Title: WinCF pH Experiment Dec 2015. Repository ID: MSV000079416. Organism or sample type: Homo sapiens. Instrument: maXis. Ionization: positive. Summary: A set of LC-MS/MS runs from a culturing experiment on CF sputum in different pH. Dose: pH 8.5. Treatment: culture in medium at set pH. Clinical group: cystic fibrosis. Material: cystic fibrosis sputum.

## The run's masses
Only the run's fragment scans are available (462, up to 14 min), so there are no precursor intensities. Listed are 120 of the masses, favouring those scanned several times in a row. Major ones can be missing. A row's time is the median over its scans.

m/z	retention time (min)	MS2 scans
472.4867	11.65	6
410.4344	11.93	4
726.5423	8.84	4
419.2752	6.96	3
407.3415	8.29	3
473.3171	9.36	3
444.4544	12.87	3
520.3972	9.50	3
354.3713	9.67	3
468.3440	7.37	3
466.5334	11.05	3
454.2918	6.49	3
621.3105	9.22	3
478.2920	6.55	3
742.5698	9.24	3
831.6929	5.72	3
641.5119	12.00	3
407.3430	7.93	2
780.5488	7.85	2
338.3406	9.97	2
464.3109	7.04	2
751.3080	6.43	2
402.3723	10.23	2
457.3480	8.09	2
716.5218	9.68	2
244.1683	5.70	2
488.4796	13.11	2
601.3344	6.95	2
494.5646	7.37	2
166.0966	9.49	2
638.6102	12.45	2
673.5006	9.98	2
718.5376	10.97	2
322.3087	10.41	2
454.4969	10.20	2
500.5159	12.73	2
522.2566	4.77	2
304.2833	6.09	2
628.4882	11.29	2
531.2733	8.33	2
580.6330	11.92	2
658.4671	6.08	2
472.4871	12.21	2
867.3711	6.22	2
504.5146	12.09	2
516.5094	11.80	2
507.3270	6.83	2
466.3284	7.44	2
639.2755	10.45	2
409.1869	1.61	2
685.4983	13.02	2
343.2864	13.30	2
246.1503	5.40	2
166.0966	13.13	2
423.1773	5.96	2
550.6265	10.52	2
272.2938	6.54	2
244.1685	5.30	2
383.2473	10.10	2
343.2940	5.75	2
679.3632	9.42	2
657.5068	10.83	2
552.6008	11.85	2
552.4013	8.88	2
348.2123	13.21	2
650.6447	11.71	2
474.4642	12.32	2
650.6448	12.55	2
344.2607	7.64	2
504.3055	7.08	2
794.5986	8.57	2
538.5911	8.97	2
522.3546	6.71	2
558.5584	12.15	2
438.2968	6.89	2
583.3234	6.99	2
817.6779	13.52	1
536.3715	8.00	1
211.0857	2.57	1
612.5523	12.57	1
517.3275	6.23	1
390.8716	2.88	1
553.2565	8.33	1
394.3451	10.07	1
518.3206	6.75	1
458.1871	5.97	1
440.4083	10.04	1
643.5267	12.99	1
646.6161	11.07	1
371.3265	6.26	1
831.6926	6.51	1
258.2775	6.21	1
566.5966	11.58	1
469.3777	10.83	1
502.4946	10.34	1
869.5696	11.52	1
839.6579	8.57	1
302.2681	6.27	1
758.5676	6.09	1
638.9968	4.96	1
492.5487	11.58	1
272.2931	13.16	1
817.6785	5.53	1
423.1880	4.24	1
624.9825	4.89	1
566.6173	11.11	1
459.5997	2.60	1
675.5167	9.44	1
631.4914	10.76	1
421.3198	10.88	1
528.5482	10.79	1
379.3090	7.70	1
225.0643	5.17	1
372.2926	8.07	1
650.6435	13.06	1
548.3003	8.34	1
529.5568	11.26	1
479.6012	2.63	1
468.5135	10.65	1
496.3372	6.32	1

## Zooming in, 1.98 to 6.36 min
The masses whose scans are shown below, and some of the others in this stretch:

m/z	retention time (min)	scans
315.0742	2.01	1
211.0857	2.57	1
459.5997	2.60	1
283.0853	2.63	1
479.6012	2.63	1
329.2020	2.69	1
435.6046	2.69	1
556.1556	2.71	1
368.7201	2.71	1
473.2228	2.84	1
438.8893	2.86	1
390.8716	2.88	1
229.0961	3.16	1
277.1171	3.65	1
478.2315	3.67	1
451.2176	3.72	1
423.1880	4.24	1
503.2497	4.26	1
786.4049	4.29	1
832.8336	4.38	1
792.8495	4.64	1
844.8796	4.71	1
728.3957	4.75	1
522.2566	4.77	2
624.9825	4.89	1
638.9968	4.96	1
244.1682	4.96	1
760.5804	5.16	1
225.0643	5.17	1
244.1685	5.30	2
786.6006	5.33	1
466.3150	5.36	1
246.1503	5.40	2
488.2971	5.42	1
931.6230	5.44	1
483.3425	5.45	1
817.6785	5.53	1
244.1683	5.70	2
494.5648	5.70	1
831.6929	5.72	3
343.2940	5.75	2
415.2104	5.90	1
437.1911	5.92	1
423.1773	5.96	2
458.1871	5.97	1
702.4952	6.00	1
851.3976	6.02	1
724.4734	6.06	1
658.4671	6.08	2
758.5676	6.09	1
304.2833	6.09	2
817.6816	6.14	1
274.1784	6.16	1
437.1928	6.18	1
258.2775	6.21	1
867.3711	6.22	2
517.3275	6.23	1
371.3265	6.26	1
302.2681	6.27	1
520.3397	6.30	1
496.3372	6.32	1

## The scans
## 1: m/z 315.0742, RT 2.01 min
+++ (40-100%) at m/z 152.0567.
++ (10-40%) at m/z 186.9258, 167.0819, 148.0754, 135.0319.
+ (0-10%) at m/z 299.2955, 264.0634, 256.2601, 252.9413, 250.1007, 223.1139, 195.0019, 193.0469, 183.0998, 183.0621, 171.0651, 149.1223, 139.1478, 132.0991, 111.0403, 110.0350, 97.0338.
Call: Tentative formulas, best first: C11H15N4O5S+, score 0.12. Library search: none.

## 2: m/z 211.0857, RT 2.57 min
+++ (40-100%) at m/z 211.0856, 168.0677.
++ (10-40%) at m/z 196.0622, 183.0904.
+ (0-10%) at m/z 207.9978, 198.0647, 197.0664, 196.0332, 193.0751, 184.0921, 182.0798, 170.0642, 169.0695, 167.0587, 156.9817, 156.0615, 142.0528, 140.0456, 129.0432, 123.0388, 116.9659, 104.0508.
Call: Tentatively Pyocyanin, C[n+]1c2ccccc2nc2c([O-])cccc21 (C13H10N2O, [M+H]+). Class: Diazanaphthalenes.
Structure candidates for C13H10N2O [M+H]+, most likely first:
  Pyocyanin, C[n+]1c2ccccc2nc2c([O-])cccc21 (0.57)
  none of these (0.43)
Fragment ions:
  129.0432 C8H5N2+ loss of C5H6O
  167.0587 C11H7N2+ loss of C2H4O
  168.0677 C11H8N2+•
  183.0904 C12H11N2+ loss of CO
  193.0751 C13H9N2+ loss of H2O
  196.0622 C12H8N2O+•
  211.0856 C13H11N2O+ (precursor)

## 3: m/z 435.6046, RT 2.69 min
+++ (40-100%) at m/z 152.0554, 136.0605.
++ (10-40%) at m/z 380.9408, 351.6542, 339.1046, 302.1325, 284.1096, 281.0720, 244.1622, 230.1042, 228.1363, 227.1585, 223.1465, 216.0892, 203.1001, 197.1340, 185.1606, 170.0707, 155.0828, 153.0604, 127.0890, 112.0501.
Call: Formula: undetermined. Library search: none.

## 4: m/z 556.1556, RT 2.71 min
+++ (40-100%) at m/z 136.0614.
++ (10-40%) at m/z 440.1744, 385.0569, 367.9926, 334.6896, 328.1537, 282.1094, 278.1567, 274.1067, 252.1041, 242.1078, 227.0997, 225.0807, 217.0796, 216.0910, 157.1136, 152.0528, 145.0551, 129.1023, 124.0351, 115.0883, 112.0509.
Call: By mass alone: 129.1023 C6H13N2O+. Formula: undetermined. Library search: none.

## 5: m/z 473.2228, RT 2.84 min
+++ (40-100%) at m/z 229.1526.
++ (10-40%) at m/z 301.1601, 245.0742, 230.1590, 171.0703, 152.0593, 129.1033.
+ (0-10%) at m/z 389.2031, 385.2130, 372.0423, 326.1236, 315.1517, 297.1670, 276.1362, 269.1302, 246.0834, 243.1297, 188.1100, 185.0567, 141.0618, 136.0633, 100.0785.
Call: Formula: undetermined. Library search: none.

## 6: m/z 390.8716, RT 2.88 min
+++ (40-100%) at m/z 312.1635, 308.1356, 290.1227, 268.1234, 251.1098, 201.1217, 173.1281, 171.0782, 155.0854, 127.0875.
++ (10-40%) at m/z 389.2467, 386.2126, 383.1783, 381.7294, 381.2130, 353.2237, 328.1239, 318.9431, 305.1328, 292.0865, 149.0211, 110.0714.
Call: By mass alone: 155.0854 C12H11+. Formula: undetermined. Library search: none.

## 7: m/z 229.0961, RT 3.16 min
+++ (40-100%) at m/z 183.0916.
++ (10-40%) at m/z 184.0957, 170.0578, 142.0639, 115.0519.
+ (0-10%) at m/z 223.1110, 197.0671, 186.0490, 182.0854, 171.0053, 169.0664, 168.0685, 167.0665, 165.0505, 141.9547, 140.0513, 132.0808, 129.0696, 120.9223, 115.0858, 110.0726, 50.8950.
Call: Ion C13H13N2O2+, likely [M+H]+ of C13H12N2O2; structure open.
Fragment ions:
  129.0696 C10H9+
  132.0808 C9H10N+ loss of C4H3NO2
  142.0639 C10H8N+ loss of C3H5NO2
  183.0916 C12H11N2+ loss of CH2O2

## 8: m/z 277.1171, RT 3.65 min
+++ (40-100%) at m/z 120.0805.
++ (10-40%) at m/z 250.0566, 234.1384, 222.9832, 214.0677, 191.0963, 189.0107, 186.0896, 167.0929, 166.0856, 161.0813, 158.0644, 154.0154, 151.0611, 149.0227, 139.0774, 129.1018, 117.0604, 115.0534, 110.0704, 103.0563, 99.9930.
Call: Ion C14H17N2O4+, likely [M+H]+ of C14H16N2O4; structure open.

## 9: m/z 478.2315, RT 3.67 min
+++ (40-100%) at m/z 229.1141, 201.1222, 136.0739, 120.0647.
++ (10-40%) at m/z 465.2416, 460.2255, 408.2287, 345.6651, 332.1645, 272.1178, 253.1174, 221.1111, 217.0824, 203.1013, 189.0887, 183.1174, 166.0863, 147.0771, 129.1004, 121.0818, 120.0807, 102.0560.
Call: By mass alone: 120.0807 C8H10N+, 120.0647 C4H10NO3+. Often a marker: 120.0807 (phenylalanine immonium); isomers are possible. Formula: undetermined. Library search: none.

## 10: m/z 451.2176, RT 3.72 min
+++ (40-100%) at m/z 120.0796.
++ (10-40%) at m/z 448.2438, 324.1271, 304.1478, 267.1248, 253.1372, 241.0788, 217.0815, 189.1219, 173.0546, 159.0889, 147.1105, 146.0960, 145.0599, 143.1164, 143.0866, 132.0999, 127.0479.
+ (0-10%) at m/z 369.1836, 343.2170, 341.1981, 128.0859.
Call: By mass alone: 173.0546 C6H9N2O4+, 146.0960 C10H12N+, 145.0599 C5H9N2O3+. Formula: undetermined. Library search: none.

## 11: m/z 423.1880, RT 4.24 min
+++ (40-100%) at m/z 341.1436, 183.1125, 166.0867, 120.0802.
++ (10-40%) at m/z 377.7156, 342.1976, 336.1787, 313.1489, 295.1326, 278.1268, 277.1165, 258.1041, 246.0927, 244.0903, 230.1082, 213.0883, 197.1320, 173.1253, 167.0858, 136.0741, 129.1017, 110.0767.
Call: By mass alone: 166.0867 C9H12NO2+, 120.0802 C8H10N+. Often a marker: 120.0802 (phenylalanine immonium); isomers are possible. Formula: undetermined. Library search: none.

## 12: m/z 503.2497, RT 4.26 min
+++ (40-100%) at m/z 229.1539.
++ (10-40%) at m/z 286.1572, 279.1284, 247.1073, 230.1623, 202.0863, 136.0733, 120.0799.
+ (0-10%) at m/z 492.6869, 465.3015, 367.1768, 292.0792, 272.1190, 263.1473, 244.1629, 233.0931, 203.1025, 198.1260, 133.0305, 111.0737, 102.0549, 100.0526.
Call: By mass alone: 120.0799 C8H10N+, 102.0549 C4H8NO2+. Formula: undetermined. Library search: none.

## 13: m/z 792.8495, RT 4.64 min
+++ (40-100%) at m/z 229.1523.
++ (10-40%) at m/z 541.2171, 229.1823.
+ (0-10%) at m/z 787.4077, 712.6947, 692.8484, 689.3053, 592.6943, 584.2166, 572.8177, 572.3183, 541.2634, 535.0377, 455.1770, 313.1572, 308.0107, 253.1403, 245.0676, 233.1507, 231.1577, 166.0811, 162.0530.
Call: Formula: undetermined. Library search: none.

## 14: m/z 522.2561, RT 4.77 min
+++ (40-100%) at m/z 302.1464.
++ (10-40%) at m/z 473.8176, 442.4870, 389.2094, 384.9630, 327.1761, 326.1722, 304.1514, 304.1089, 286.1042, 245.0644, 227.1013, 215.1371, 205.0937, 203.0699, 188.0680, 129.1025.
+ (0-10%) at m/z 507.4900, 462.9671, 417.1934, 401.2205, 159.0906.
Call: By mass alone: 159.0906 C10H11N2+, 129.1025 C6H13N2O+. Formula: undetermined. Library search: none.

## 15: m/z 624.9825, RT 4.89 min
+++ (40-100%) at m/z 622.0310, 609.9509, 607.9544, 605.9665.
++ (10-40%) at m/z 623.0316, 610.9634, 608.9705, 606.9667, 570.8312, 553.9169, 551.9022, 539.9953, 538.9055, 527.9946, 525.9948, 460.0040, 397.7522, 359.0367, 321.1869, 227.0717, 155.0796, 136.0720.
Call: Losses from the precursor: NH3 to 607.9544. Formula: undetermined. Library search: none.

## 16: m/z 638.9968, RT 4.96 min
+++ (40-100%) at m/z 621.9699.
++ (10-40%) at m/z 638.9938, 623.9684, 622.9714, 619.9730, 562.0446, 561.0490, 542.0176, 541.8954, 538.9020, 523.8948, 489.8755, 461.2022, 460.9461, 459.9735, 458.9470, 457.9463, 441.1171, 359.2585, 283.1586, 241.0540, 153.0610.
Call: Formula only (level 4): C18H21N2O16PS2, [M+Na]+.
Fragment ions:
  523.8948 C12H8NNaO15PS2+
  538.9020 C12H9N2NaO15PS2+
  561.0490 C18H21NNaO16P+•
  621.9699 C18H18NNaO16PS2+ loss of NH3
  623.9684 C17H18N2NaO16PS2+•
  638.9938 C18H21N2NaO16PS2+ (precursor)

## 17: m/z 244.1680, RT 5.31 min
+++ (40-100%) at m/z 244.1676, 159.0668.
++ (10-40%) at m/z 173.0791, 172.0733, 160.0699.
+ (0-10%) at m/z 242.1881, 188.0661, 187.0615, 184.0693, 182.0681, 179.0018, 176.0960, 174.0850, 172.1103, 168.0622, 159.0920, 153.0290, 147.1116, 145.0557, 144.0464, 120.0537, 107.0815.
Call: Ion C16H22NO+, likely [M+H]+ of C16H21NO; structure open. Class: Quinolines and derivatives.
Fragment ions:
  159.0668 C10H9NO+•
  172.1103 C12H14N+ loss of C4H8O
  244.1676 C16H22NO+ (precursor)

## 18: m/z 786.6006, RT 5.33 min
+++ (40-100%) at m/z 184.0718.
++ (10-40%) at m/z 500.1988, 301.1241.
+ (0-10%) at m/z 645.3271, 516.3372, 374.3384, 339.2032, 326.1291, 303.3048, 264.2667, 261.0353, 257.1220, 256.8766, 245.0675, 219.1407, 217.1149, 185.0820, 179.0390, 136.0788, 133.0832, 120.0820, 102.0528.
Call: Level 3: PC 36:2 | C44H84NO8P | [M+H]+.
Fragment ions:
  184.0718 C5H15NO4P+
  264.2667 C18H34N+
  303.3048 C22H39+
  374.3384 C25H44NO+

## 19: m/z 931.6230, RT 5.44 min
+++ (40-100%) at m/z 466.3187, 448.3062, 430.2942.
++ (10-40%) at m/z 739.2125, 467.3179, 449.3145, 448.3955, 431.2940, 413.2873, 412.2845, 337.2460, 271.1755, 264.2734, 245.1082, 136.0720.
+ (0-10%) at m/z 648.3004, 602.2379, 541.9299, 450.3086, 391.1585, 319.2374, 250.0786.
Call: Composition C52H87N2O12+; not identified further. Class: Steroids and steroid derivatives.
Fragment ions:
  319.2374 C19H31N2O2+
  337.2460 C19H33N2O3+
  391.1585 C17H27O10+
  412.2845 C26H38NO3+
  413.2873 C23H41O6+
  430.2942 C26H40NO4+
  431.2940 C30H39O2+
  448.3955 C25H54NO5+
  449.3145 C29H41N2O2+
  467.3179 C23H47O9+
  648.3004 C33H46NO12+

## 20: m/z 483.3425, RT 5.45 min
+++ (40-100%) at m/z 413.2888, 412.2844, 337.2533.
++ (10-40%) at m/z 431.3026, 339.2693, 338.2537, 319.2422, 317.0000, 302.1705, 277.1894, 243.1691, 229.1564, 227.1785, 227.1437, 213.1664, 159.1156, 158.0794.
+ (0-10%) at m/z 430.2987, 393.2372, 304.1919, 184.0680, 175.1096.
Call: [M+NH4]+ of C26H43NO6; probably glycocholic acid, CC(CCC(=O)NCC(=O)O)C1CCC2C3C(O)CC4CC(O)CCC4(C)C3CC(O)C12C or a near isomer. Class: Steroids and steroid derivatives.
Structure candidates for C26H43NO6 [M+NH4]+, most likely first:
  glycocholic acid, CC(CCC(=O)NCC(=O)O)C1CCC2C3C(O)CC4CC(O)CCC4(C)C3CC(O)C12C (0.07)
  CC(CCC(=O)NCC(=O)O)C1CCC2C3CC(O)C4C(O)CCCC4(C)C3CC(O)C12C (0.06)
  CC(CCC(=O)NCC(=O)O)C1CCC2C3CC(O)C4CC(O)CCC4(C)C3CC(O)C12C (0.05)
  CC(CCC(=O)NCOC=O)C1CCC2C3C(O)CC4CC(O)CCC4(C)C3CC(O)C12C (0.04)
  none of these (0.78)
Fragment ions:
  158.0794 C7H12NO3+
  159.1156 C12H15+
  227.1437 C16H19O+
  227.1785 C17H23+
  229.1564 C16H21O+
  243.1691 C12H23N2O3+
  277.1894 C16H25N2O2+
  319.2422 C24H31+
  337.2533 C24H33O+
  339.2693 C24H35O+
  412.2844 C26H38NO3+
  431.3026 C26H41NO4+•

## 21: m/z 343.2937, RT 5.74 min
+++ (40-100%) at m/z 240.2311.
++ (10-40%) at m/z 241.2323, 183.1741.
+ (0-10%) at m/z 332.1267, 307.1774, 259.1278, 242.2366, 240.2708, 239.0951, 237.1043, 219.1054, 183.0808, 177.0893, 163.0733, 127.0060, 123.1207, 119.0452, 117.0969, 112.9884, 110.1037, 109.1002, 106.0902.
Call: Composition C19H39N2O3+; not identified further. Class: Carboxylic acids and derivatives.
Fragment ions:
  109.1002 C8H13+
  119.0452 C3H7N2O3+
  177.0893 C11H13O2+
  183.1741 C12H23O+
  240.2311 C15H30NO+

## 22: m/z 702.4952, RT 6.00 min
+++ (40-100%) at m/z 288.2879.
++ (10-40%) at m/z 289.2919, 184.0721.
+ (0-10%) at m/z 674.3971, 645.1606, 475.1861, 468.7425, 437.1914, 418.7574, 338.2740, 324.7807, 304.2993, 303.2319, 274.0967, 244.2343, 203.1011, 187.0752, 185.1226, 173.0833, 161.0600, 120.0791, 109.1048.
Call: Best ion formula, uncertain: C41H68NO8+. This scan alone may not settle the call.
Fragment ions:
  161.0600 C10H9O2+
  187.0752 C12H11O2+
  288.2879 C17H38NO2+
  303.2319 C20H31O2+
  304.2993 C21H38N+

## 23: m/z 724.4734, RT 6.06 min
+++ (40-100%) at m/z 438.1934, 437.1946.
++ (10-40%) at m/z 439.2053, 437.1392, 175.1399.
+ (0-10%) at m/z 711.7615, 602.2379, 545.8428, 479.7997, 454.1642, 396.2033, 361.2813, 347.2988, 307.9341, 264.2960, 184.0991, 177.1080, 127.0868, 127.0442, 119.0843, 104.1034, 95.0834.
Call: Best ion formula, uncertain: C41H67NNaO8+. Another ion of the same compound would help confirm this.
Fragment ions:
  119.0843 C9H11+
  437.1946 C24H30NaO6+
  439.2053 C24H32NaO6+

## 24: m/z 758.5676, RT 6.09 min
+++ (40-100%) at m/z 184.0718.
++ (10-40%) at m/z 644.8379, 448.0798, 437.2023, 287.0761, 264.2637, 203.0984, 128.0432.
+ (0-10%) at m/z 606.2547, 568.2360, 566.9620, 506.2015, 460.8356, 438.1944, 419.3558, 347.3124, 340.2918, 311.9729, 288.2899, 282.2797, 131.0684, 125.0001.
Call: [M+H]+ of PC 34:2, C42H80NO8P (rule-based lipid annotation). Sum composition; the individual chains are not resolved.
Fragment ions:
  125.0001 C2H6O4P+
  184.0718 C5H15NO4P+
  282.2797 C18H36NO+
  288.2899 C17H38NO2+
  347.3124 C20H43O4+

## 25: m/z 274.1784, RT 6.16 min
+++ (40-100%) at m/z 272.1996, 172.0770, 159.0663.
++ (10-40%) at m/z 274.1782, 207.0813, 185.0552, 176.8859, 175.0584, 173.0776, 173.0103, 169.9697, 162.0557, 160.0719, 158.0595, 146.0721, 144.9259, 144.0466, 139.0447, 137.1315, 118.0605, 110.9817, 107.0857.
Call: Ion C17H24NO2+, likely [M+H]+ of C17H23NO2; structure open. Much of the strong signal is not assigned to this ion.

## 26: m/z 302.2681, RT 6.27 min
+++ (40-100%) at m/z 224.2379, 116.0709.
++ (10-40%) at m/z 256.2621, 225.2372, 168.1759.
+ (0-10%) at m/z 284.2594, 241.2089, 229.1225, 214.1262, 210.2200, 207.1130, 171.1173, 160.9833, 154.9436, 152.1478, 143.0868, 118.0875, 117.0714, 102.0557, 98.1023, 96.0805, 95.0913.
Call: Composition C17H36NO3+; not identified further.
Fragment ions:
  96.0805 C6H10N+
  116.0709 C5H10NO2+
  210.2200 C14H28N+ loss of C3H8O3
  224.2379 C15H30N+ loss of C2H6O3
  256.2621 C16H34NO+ loss of CH2O2

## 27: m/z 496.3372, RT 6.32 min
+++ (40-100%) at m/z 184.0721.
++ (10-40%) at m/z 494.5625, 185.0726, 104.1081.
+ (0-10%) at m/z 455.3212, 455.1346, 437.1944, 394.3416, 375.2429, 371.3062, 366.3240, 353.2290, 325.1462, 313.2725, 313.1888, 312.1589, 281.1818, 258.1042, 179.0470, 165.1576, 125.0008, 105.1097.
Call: Composition C24H51NO7P+; not identified further.
Fragment ions:
  179.0470 C6H12O4P+
  184.0721 C5H15NO4P+
  313.2725 C19H37O3+
  394.3416 C21H49NO3P+

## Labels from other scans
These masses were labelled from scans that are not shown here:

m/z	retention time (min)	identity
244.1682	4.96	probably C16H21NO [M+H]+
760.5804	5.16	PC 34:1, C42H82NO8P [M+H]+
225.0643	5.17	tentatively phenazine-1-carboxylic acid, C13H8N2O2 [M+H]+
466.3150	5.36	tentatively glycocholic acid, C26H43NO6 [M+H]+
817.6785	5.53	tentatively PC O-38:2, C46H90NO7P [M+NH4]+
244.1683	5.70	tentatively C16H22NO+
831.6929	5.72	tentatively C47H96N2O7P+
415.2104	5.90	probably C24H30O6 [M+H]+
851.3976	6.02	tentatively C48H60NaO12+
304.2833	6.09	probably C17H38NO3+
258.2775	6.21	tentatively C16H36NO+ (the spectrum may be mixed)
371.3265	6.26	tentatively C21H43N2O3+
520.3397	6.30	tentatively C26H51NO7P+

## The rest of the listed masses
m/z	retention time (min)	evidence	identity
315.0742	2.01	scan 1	unknown
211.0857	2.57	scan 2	tentatively Pyocyanin, C13H10N2O [M+H]+
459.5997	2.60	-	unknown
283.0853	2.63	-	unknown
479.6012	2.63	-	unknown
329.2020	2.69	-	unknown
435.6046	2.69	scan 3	unknown
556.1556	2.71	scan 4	unknown
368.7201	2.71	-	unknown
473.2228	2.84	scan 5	unknown
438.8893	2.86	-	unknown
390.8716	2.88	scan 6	unknown
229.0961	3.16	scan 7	probably C13H12N2O2 [M+H]+
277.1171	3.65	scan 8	probably C14H16N2O4 [M+H]+
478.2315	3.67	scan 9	unknown
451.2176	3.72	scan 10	unknown
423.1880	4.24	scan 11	unknown
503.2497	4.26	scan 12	unknown
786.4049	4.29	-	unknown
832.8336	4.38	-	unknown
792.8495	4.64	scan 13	unknown
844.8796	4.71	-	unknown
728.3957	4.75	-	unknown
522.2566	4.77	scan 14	unknown
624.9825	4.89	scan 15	unknown
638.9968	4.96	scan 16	probably C18H21N2O16PS2 [M+Na]+
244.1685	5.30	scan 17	probably C16H21NO [M+H]+
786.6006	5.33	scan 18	PC 36:2, C44H84NO8P [M+H]+
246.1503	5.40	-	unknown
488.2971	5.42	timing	probably [M+Na]+ of the molecule that gives 483.3425 (likely glycocholic acid or an isomer)
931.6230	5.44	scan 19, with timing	probably [2M+H]+ of the molecule that gives 483.3425 (likely glycocholic acid or an isomer)
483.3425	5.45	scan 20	likely glycocholic acid or an isomer, C26H43NO6 [M+NH4]+
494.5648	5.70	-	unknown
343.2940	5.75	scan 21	C19H39N2O3+
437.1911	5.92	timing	probably [M+Na]+ of the molecule that gives 415.2104 (C24H30O6)
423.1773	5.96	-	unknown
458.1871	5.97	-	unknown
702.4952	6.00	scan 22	tentatively C41H68NO8+
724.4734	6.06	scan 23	tentatively C41H67NNaO8+
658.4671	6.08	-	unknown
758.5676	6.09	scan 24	PC 34:2, C42H80NO8P [M+H]+
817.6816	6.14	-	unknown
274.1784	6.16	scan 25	probably C17H23NO2 [M+H]+ (the spectrum may be mixed)
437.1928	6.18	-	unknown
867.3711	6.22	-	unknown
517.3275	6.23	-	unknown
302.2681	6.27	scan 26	C17H36NO3+
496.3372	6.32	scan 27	C24H51NO7P+

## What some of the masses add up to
- At 5.45 min, 3 masses probably come from one molecule, likely glycocholic acid or an isomer (C26H43NO6): 483.3425 [M+NH4]+, 488.2971 [M+Na]+ and 931.6230 [2M+H]+.
- At 5.90 min, 2 masses probably come from one molecule, C24H30O6: 415.2104 [M+H]+ and 437.1911 [M+Na]+.